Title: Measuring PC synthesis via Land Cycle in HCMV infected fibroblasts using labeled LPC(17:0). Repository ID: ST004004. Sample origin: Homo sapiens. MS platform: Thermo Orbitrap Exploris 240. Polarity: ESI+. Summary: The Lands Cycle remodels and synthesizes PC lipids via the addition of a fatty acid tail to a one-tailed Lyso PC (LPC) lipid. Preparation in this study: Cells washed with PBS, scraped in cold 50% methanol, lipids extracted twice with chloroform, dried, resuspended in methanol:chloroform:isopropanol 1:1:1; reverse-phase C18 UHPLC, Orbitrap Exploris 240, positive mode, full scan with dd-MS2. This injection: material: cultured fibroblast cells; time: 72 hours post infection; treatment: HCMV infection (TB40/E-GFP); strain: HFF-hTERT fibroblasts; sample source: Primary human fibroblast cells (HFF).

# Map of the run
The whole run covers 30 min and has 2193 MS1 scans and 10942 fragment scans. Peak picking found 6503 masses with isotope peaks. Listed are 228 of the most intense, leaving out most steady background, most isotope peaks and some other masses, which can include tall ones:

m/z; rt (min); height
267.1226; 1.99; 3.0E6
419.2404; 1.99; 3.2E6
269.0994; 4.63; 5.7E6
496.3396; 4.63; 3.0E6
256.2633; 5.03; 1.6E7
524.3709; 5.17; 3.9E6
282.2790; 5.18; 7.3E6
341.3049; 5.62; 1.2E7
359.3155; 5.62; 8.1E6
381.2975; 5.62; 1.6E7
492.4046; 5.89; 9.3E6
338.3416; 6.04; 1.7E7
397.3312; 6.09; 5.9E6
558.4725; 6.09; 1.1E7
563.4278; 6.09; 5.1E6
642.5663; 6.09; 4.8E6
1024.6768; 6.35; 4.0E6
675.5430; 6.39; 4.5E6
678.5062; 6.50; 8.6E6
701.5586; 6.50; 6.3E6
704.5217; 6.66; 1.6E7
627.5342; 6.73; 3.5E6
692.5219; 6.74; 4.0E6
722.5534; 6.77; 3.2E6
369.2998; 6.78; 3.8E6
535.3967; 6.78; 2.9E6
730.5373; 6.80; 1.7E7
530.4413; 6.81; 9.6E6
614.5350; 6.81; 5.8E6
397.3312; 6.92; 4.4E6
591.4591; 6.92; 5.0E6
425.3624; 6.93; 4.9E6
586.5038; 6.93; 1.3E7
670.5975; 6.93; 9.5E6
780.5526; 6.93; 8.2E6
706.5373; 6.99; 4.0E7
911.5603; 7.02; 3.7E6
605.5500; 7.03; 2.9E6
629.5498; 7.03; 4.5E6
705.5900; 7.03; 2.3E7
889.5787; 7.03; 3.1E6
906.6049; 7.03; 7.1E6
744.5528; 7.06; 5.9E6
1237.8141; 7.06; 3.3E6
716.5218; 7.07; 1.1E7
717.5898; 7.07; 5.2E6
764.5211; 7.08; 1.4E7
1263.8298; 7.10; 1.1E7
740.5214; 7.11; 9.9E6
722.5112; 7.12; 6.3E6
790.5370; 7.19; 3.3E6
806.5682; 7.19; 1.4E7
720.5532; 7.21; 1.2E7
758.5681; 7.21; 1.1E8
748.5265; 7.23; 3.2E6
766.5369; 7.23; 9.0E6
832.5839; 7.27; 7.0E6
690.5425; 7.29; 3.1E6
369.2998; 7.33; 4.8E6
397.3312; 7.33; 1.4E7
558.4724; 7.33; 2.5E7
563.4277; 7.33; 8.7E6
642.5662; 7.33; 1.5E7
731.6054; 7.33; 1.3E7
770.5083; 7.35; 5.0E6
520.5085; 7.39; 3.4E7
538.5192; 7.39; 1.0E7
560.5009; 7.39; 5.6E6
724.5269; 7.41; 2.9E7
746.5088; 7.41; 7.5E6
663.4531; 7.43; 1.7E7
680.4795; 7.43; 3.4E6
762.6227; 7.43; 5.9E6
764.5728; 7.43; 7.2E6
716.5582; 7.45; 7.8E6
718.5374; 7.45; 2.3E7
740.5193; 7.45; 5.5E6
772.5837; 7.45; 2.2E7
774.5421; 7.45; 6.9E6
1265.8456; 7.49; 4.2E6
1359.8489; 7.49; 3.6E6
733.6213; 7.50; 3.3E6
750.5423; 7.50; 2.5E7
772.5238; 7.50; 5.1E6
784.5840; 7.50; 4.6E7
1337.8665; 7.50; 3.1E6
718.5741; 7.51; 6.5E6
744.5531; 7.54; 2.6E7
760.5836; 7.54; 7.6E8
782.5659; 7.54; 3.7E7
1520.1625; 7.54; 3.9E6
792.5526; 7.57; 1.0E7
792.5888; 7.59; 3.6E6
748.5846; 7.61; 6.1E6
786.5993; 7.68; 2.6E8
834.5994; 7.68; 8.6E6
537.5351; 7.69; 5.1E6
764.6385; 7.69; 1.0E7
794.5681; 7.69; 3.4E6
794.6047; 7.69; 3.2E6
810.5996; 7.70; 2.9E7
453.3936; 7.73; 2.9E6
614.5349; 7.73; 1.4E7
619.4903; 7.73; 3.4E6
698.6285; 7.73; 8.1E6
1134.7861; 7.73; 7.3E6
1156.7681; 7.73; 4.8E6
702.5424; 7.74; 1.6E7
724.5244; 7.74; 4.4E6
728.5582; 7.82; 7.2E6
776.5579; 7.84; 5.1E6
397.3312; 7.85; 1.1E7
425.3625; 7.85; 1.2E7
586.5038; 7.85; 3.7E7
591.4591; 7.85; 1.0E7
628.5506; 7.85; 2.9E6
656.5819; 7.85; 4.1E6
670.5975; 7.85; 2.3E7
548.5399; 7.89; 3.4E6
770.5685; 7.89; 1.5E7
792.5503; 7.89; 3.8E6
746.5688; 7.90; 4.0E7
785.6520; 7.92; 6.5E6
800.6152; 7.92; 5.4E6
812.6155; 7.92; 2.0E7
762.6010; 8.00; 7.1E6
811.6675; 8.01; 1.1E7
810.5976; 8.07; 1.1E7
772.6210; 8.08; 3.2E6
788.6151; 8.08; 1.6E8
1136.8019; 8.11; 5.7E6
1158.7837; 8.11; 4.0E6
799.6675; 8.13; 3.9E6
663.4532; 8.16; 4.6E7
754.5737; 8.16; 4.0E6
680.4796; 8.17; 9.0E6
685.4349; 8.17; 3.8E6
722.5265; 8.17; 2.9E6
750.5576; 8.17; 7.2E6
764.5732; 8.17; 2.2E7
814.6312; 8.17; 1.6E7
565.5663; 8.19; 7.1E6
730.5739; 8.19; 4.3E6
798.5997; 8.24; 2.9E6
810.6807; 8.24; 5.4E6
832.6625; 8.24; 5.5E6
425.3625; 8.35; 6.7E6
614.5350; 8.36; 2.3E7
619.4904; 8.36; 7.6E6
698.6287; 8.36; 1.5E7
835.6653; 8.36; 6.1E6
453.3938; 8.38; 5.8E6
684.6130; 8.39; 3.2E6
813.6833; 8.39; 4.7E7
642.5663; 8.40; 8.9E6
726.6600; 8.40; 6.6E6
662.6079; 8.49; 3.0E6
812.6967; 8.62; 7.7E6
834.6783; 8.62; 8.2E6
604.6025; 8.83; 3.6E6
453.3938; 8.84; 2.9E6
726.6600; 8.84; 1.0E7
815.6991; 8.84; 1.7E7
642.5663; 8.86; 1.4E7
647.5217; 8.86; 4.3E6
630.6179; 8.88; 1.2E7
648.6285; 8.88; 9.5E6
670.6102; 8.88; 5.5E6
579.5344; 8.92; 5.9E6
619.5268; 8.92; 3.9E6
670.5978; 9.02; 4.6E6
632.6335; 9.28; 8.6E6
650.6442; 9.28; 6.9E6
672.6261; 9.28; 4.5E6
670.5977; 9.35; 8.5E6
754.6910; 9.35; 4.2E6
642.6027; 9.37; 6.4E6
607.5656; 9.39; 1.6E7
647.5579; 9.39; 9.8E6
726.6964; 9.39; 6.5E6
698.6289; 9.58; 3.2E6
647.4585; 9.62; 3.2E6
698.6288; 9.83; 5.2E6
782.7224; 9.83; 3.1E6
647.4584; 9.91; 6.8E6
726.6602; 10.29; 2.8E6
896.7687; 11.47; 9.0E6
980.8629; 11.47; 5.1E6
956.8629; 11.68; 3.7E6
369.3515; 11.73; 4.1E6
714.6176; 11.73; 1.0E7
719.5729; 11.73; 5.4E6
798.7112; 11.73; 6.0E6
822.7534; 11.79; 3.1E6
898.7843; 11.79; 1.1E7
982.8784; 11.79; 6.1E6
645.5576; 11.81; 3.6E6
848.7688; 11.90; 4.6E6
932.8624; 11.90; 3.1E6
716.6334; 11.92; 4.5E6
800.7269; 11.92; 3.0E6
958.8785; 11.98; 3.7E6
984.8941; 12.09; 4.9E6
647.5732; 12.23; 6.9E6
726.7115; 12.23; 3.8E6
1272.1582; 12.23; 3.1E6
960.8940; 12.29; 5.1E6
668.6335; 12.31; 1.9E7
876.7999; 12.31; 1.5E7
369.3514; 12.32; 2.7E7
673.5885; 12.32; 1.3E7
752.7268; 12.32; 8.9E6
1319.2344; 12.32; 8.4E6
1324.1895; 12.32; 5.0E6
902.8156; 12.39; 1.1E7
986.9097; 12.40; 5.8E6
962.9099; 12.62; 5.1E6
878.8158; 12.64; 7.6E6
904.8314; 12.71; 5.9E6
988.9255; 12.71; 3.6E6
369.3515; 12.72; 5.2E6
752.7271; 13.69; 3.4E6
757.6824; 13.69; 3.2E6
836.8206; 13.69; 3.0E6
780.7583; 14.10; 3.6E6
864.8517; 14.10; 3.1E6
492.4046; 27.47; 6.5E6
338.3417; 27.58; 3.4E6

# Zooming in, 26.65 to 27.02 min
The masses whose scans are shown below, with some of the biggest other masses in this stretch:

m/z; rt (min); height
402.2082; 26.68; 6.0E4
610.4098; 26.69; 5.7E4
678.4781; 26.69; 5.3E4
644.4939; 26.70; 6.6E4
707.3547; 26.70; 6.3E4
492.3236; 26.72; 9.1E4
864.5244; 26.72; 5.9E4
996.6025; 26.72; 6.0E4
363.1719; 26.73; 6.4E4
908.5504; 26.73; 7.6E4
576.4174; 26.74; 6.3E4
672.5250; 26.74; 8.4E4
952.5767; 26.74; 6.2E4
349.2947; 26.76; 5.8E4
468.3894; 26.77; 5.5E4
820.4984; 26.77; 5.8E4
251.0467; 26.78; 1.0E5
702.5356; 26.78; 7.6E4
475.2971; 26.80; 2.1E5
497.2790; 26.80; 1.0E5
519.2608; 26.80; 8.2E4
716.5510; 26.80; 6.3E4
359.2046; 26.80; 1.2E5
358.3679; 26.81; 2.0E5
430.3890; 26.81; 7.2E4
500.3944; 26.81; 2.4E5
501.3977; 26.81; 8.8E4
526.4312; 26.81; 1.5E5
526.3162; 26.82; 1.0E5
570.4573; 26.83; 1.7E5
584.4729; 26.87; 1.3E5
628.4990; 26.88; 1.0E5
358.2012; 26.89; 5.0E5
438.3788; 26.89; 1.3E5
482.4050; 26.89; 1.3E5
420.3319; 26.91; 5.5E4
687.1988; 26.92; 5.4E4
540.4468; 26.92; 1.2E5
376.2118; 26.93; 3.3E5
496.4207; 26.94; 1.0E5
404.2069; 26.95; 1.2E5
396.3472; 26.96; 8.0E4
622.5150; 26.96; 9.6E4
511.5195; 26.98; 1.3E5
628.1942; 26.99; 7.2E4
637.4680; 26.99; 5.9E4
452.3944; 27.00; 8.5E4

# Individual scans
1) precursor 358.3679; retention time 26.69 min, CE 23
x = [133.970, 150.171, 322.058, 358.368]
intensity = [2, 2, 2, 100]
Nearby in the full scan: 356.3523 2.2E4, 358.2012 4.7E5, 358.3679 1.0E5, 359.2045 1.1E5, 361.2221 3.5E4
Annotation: Best ion formula, uncertain: C22H48NO2+. The spectrum may be mixed.

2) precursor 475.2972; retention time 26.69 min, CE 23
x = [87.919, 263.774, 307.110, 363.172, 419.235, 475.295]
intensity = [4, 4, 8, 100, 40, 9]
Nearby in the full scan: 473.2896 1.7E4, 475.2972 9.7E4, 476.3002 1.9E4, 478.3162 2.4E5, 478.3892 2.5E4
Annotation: Best ion formula, uncertain: C28H44O4P+. Likely class: Organic phosphoric acids and derivatives.
Candidates for C28H43O4P [M+H]+, with the chance of each:
  bis(2,4-ditert-butylphenyl) hydrogen phosphate, CC(C)(C)c1ccc(OP(=O)(O)Oc2ccc(C(C)(C)C)cc2C(C)(C)C)c(C(C)(C)C)c1: 16%
  CC(C)(C)CC(C)(C)c1ccc(OP(=O)(O)Oc2ccc(C(C)(C)CC(C)(C)C)cc2)cc1: 13%
  none of these: 71%
Assigned peaks:
  475.295: C28H44O4P+ precursor
  419.235: C24H36O4P+ loss of C4H8
  363.172: C20H28O4P+
  307.110: C16H20O4P+

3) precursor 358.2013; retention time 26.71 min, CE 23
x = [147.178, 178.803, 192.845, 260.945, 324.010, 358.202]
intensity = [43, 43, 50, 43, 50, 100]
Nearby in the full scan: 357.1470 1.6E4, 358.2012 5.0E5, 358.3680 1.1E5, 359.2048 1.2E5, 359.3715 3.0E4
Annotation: Best ion formula, uncertain: C21H28NO4+. A better scan would help confirm this.

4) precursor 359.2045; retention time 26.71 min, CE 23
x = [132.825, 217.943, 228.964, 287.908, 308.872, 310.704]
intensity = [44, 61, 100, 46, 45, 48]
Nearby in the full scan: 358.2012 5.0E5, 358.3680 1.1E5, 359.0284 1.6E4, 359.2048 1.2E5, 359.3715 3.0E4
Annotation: Best ion formula, uncertain: C21H28NO4+. The selected precursor is its M+1 isotope peak.

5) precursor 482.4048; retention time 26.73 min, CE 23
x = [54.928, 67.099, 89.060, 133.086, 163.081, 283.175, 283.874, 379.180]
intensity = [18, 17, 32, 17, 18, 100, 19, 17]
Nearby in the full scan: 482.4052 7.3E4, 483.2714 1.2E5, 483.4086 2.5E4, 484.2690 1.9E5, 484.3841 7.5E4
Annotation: Likely formula C25H52O7 ([M+NH4]+, ion C25H56NO7+). Likely class: Organooxygen compounds. A better scan would help confirm this.
Candidates for C25H52O7 [M+NH4]+, with the chance of each:
  CCCCCCCCCCCCCOCCOCCOCCOCCOCCOCCO: 23%
  CCCCCCCCCCCC(C)OCCOCCOCCOCCOCCOCCO (in silico): 5%
  none of these: 72%
Assigned peaks:
  283.175: C12H27O7+

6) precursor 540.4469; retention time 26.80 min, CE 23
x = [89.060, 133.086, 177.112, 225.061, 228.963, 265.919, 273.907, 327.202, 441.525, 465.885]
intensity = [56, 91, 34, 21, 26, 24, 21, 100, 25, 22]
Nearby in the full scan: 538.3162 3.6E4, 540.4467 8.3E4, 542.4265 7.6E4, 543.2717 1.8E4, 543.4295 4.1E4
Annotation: [M+NH4]+ of C28H58O8; a weak lead is CCCCCCCCCCCCCCOCCOCCOCCOCCOCCOCCOCCO or something close to it. Likely class: Organooxygen compounds.
Candidates for C28H58O8 [M+NH4]+, with the chance of each:
  CCCCCCCCCCCCCCOCCOCCOCCOCCOCCOCCOCCO: 45%
  none of these: 55%
Assigned peaks:
  327.202: C14H31O8+

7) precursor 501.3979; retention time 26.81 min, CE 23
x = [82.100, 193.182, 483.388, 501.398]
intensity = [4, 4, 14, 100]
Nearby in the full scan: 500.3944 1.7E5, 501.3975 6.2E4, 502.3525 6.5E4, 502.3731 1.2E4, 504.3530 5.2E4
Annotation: Best ion formula, uncertain: C28H54NO6+. The selected precursor is its M+1 isotope peak.

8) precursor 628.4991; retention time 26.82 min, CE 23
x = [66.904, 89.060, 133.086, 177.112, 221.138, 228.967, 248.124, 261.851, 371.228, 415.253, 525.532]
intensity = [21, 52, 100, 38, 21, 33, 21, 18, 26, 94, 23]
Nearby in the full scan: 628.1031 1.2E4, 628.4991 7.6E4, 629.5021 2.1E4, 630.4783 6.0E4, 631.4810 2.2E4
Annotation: Likely formula C32H66O10 ([M+NH4]+, ion C32H70NO10+).
Candidates for C32H66O10 [M+NH4]+, with the chance of each:
  CCCCCCCCCCCCCCOCCOCCOCCOCCOCCOCCOCCOCCOCCO: 28%
  CCCCCCCCCCCCC(C)OCCOCCOCCOCCOCCOCCOCCOCCOCCO (in silico): 7%
  none of these: 65%
Assigned peaks:
  415.253: C18H39O10+
  371.228: C16H35O9+
  221.138: C10H21O5+
  177.112: C8H17O4+
  133.086: C6H13O3+
  89.060: C4H9O2+

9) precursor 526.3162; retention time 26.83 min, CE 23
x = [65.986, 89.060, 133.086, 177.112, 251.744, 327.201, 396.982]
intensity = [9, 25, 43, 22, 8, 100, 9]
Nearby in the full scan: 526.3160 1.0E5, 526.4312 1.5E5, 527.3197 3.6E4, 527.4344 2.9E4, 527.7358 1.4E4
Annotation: Tentative formulas, best first: C26H49NNaO6S+ 0.08. The spectrum may be mixed.

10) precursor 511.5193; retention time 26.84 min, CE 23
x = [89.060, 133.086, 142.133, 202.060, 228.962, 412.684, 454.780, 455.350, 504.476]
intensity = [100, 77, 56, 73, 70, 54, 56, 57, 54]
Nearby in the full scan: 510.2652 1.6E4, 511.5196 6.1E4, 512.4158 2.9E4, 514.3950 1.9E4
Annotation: Best ion formula, uncertain: C32H67N2O2+. Some main peaks are unassigned, so the spectrum may be mixed.

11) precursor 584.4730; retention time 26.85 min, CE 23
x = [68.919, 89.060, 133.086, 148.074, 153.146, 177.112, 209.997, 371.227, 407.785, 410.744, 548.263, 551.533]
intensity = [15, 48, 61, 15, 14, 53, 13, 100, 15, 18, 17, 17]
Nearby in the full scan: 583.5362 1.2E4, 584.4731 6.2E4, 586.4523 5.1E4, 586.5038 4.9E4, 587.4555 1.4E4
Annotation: Likely formula C30H62O9 ([M+NH4]+, ion C30H66NO9+). Likely class: Organooxygen compounds.
Candidates for C30H62O9 [M+NH4]+, with the chance of each:
  CCCCCCCCCCCCCCOCCOCCOCCOCCOCCOCCOCCOCCO: 45%
  CCCCCCCCCCCCC(C)OCCOCCOCCOCCOCCOCCOCCOCCO (in silico): 3%
  none of these: 52%
Assigned peaks:
  371.227: C16H35O9+
  177.112: C8H17O4+
  133.086: C6H13O3+
  89.060: C4H9O2+

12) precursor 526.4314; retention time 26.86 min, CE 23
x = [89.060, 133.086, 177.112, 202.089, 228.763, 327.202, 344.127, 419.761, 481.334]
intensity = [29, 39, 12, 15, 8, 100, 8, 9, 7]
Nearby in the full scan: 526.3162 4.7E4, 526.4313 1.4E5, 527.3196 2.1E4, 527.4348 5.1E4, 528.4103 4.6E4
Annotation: Likely formula C27H56O8 ([M+NH4]+, ion C27H60NO8+). Likely class: Organooxygen compounds.
Assigned peaks:
  327.202: C14H31O8+

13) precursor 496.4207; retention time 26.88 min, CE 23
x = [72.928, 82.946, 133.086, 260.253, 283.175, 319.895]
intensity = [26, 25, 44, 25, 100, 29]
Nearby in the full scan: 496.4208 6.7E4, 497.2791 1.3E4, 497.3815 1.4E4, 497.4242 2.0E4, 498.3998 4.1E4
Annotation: Best ion formula, uncertain: C26H58NO7+.
Candidates for C26H54O7 [M+NH4]+, with the chance of each:
  3,6,9,12,15,18-Hexaoxadotriacontan-1-ol, CCCCCCCCCCCCCCOCCOCCOCCOCCOCCOCCO: 46%
  none of these: 54%
Assigned peaks:
  283.175: C12H27O7+

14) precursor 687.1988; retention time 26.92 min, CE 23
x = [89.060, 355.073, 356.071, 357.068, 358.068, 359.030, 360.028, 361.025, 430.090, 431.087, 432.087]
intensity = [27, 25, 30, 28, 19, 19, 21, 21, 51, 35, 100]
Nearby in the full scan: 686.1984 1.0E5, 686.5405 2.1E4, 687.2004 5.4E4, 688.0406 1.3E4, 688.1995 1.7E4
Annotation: Tentative formulas, best first: C27H35N4O17+ 0.16.

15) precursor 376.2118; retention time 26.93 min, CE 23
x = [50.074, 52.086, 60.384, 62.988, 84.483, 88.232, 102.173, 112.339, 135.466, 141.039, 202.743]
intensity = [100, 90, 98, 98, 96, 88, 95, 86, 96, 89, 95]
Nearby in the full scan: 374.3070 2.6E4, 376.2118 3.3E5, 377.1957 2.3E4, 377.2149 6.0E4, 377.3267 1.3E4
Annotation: Best ion formula, uncertain: C21H30NO5+. Another ion of the same compound would help confirm this. Some main peaks are unassigned, so the spectrum may be mixed.

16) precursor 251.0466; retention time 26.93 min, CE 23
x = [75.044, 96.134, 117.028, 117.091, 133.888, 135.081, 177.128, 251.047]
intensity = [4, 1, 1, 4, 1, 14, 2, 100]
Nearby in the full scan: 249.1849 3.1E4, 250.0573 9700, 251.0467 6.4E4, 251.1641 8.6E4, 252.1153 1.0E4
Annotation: Tentative formulas, best first: C12H12O4P+ 0.64. If right, neutral C12H11O4P, [M+H]+. The spectrum may be mixed.

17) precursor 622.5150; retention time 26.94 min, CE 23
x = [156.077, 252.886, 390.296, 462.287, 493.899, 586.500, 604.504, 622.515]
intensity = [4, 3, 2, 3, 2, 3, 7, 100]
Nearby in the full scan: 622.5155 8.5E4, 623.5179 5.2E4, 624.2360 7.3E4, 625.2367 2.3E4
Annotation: Likely inorganic or metal-containing ion. A better scan would help confirm this.

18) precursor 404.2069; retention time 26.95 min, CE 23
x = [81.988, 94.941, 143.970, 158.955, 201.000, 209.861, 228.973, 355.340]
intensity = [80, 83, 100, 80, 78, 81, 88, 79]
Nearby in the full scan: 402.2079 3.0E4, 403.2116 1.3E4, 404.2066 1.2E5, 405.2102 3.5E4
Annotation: Best ion formula, uncertain: C22H30NO6+. A better scan would help confirm this. Some main peaks are unassigned, so the spectrum may be mixed.

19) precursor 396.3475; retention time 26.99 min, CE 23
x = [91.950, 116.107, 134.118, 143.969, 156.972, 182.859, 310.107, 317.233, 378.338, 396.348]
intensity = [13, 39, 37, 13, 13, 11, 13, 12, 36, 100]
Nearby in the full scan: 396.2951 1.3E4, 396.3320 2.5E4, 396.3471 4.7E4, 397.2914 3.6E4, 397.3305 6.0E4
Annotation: Best ion formula, uncertain: C24H46NO3+.
Assigned peaks:
  396.348: C24H46NO3+ precursor
  378.338: C24H44NO2+ loss of H2O
  134.118: C6H16NO2+
  116.107: C6H14NO+

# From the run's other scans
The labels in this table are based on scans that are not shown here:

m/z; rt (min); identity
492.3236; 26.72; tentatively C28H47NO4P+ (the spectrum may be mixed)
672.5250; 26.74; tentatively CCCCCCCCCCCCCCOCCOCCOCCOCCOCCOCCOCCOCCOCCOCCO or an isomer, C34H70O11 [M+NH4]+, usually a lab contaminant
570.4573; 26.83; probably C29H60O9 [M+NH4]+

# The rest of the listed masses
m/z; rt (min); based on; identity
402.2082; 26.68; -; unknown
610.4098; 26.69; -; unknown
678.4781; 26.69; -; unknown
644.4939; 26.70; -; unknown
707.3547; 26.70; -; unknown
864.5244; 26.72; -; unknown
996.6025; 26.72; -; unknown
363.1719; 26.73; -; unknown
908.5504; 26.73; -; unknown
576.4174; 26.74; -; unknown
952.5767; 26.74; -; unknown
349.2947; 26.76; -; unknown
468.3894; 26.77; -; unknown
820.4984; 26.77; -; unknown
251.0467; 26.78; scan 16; unknown
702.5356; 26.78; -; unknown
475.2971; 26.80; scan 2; tentatively C28H44O4P+, which with 497.2790 and 519.2608 fits [M+H]+ of C28H43O4P
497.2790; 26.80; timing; probably [M+Na]+ of the molecule that gives 475.2971 (tentatively C28H43O4P)
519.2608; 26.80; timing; probably [M+2Na-H]+ of the molecule that gives 475.2971 (tentatively C28H43O4P)
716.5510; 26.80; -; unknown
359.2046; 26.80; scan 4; perhaps an isotope peak of C21H28NO4+
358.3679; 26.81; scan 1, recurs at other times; tentatively C22H48NO2+ (the spectrum may be mixed) (perhaps background, or a peak's tail)
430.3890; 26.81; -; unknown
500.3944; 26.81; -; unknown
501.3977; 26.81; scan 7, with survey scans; probably an isotope peak of 500.3944
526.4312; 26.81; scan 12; probably C27H56O8 [M+NH4]+
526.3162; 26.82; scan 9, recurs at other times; unknown (perhaps background, or a peak's tail)
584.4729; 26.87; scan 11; probably C30H62O9 [M+NH4]+
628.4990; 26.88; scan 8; probably C32H66O10 [M+NH4]+
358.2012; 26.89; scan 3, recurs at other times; tentatively C21H28NO4+ (perhaps background, or a peak's tail)
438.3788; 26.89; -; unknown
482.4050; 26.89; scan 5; probably C25H52O7 [M+NH4]+
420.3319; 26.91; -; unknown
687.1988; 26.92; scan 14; unknown
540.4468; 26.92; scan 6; tentatively CCCCCCCCCCCCCCOCCOCCOCCOCCOCCOCCOCCO or an isomer, C28H58O8 [M+NH4]+, usually a lab contaminant
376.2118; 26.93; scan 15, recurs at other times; tentatively C21H30NO5+ (the spectrum may be mixed) (perhaps background, or a peak's tail)
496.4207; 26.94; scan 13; tentatively C26H58NO7+
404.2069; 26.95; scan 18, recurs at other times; tentatively C22H30NO6+ (the spectrum may be mixed) (perhaps background, or a peak's tail)
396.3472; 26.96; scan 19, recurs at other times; tentatively C24H46NO3+ (perhaps background, or a peak's tail)
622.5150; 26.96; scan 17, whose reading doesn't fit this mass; unknown
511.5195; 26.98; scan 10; tentatively C32H67N2O2+ (the spectrum may be mixed)
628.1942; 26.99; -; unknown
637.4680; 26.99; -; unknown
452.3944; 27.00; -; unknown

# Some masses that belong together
- At 26.80 min, 3 masses probably come from one molecule, C28H43O4P: 475.2971 [M+H]+, 497.2790 [M+Na]+ and 519.2608 [M+2Na-H]+.